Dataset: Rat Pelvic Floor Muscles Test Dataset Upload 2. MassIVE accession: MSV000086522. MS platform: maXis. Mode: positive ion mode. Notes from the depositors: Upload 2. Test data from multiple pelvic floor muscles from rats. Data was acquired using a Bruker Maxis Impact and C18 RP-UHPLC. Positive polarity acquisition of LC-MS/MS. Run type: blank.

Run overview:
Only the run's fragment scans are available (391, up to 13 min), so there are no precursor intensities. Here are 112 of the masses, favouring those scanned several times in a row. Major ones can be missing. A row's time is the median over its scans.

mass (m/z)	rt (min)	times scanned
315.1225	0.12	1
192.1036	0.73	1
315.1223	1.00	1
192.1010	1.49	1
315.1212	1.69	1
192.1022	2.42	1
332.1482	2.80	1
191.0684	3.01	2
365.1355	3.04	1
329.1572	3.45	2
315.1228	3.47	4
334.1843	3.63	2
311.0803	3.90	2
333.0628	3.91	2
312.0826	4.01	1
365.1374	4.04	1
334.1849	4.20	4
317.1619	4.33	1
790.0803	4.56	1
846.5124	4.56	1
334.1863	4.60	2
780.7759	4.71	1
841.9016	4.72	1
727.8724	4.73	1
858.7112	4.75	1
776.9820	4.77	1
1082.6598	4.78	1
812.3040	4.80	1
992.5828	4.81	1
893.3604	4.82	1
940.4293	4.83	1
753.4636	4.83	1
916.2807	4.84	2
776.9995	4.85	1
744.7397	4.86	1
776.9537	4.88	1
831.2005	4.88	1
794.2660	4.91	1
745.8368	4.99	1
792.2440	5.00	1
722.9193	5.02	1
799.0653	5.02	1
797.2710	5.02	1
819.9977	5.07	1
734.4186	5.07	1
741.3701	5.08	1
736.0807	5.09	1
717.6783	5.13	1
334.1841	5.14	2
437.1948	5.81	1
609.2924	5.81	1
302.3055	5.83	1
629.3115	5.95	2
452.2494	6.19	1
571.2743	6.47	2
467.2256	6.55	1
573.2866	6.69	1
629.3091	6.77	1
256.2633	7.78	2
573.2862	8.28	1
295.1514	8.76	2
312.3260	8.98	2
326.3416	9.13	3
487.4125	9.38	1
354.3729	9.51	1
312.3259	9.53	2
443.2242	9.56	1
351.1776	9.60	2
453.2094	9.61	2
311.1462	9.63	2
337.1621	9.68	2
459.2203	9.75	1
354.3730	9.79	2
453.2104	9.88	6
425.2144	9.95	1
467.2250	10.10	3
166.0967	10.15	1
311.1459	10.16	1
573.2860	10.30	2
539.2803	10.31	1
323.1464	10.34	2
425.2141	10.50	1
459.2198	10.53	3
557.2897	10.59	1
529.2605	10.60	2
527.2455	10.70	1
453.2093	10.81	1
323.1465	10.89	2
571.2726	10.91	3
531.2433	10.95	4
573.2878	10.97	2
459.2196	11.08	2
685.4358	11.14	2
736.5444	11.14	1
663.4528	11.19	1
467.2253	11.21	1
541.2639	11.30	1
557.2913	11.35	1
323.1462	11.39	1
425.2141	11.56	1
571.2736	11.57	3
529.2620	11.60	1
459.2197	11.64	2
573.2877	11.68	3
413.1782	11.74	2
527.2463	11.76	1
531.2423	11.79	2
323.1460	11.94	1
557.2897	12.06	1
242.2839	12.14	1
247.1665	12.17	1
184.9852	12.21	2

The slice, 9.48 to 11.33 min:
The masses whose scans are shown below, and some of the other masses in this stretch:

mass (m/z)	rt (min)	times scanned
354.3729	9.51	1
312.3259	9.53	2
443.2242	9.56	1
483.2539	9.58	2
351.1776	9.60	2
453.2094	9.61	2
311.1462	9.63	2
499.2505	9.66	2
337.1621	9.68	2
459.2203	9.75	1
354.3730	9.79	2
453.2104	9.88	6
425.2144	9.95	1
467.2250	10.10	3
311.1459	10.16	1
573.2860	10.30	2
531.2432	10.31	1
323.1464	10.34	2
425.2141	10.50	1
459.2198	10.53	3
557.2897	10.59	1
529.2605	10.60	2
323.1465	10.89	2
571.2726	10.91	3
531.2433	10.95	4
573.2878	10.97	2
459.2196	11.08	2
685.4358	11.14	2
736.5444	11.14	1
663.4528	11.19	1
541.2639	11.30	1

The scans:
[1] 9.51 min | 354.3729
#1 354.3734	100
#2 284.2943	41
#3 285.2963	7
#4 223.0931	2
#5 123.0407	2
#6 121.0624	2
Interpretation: Tentatively amylamine-C18:0, CCCCCCCCCCCCCCCCCC(=O)NCCCCC or a related isomer (C23H47NO, [M+H]+). This scan alone may not settle the call.
Peak assignments: 284.2943 = C18H38NO+ (loss of C5H10) | 354.3734 = C23H48NO+ (precursor)

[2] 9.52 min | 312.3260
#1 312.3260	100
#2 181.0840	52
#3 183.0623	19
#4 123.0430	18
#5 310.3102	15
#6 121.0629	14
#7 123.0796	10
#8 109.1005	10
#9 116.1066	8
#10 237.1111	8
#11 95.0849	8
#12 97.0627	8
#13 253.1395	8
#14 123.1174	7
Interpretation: Ion C20H42NO+, likely [M+H]+ of C20H41NO; structure open.

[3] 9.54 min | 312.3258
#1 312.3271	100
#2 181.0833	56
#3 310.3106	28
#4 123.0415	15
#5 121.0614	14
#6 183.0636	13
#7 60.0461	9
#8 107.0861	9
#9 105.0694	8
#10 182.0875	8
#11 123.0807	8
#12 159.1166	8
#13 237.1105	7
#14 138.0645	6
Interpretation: Tentative composition C20H42NO+. This scan alone may not settle the call.

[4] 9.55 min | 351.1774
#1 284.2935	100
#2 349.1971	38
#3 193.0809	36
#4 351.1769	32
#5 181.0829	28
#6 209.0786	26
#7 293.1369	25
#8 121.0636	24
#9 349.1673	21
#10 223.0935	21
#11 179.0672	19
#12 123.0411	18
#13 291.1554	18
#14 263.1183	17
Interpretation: Tentative composition C17H28NaO6+. The call may need more than this one scan.

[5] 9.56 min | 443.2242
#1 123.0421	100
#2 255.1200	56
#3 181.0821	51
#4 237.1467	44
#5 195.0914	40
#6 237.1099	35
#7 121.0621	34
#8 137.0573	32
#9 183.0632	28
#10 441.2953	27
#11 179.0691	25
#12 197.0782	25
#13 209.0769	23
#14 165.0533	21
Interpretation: Unassigned.

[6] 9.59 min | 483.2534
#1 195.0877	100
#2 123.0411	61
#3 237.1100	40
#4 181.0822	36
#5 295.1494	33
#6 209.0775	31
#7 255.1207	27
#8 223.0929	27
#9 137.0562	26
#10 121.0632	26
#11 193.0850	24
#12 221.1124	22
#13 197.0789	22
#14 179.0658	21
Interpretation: Not annotated.

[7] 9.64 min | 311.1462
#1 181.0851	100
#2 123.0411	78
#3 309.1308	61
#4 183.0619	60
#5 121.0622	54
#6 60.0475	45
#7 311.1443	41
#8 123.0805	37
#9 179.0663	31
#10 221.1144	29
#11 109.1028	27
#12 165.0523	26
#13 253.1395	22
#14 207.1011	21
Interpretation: Tentative composition C14H24NaO6+. The call may need more than this one scan.
Peak assignments: 123.0805 = C8H11O+ (loss of C6H13NaO5) | 207.1011 = C12H15O3+ | 221.1144 = C11H18NaO3+ (loss of C3H6O3) | 311.1443 = C14H24NaO6+ (precursor)

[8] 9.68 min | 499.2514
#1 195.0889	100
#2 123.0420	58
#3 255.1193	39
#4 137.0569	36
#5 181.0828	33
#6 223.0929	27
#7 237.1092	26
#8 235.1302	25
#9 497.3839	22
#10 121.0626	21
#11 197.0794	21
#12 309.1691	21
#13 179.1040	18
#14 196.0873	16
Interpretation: Tentative composition C23H40NaO10+.
Peak assignments: 179.1040 = C9H16NaO2+ | 196.0873 = C14H12O+• | 235.1302 = C12H20NaO3+ | 309.1691 = C17H25O5+

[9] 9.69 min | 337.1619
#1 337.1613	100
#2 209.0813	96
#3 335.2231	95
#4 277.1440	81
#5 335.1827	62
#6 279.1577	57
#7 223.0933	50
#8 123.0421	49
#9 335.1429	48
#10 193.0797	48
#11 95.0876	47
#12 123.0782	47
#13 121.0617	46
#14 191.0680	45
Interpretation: Unknown.

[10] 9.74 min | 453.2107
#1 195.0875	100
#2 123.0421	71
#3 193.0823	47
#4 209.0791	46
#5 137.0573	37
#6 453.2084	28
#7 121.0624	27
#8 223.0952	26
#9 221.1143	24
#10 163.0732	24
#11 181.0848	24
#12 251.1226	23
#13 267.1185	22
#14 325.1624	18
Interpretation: Unassigned.

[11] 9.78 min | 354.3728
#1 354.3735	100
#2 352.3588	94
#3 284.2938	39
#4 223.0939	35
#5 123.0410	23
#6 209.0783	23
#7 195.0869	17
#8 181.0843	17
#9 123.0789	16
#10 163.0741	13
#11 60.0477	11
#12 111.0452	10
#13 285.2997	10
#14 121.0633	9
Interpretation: The ion is C23H48NO+. This scan alone may not settle the call.

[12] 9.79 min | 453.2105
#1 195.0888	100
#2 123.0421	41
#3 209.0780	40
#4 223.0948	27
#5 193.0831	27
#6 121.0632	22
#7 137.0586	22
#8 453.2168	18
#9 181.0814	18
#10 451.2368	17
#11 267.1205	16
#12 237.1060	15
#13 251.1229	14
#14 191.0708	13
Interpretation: No annotation.

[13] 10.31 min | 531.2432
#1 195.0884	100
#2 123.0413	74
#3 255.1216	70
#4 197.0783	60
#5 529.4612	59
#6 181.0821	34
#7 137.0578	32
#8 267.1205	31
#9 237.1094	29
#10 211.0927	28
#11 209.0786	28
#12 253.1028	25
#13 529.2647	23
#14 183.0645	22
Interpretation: Unassigned.

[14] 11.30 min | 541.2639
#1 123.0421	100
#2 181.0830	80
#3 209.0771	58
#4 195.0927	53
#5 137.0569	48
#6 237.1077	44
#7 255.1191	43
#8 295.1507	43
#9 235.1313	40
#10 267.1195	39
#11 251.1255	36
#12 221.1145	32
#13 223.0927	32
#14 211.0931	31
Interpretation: Tentative composition C27H41O11+. The call may need more than this one scan. Much of the strong signal is not assigned to this ion.

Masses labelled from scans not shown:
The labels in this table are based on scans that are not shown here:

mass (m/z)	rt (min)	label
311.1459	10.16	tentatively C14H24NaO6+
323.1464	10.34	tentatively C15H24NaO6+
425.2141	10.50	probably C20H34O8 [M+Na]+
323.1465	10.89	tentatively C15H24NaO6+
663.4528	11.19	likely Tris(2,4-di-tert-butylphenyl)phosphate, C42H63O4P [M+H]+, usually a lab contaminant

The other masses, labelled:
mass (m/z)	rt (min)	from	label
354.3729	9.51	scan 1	tentatively amylamine-C18:0 or an isomer, C23H47NO [M+H]+
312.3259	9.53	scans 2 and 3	probably C20H41NO [M+H]+
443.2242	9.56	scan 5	unassigned
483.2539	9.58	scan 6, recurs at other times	unassigned (perhaps background, or a peak's tail)
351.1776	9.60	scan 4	tentatively C17H28NaO6+
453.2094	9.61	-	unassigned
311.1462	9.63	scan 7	tentatively C14H24NaO6+
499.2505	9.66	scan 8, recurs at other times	tentatively C23H40NaO10+ (perhaps background, or a peak's tail)
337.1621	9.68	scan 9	unassigned
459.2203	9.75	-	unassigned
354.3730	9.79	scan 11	probably C23H48NO+
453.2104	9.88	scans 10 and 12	unassigned
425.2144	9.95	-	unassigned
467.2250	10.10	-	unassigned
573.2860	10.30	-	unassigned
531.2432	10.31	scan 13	unassigned
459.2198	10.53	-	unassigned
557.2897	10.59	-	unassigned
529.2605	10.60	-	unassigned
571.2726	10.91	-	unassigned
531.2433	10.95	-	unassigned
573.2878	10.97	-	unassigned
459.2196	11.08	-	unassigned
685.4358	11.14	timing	probably [M+Na]+ of the molecule that gives 663.4528 (likely Tris(2,4-di-tert-butylphenyl)phosphate), usually a lab contaminant
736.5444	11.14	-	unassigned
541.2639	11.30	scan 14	tentatively C27H41O11+ (the spectrum may be mixed)

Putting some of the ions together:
- At 11.19 min, 2 masses probably come from one molecule, likely Tris(2,4-di-tert-butylphenyl)phosphate (C42H63O4P), usually a lab contaminant: 663.4528 [M+H]+ and 685.4358 [M+Na]+.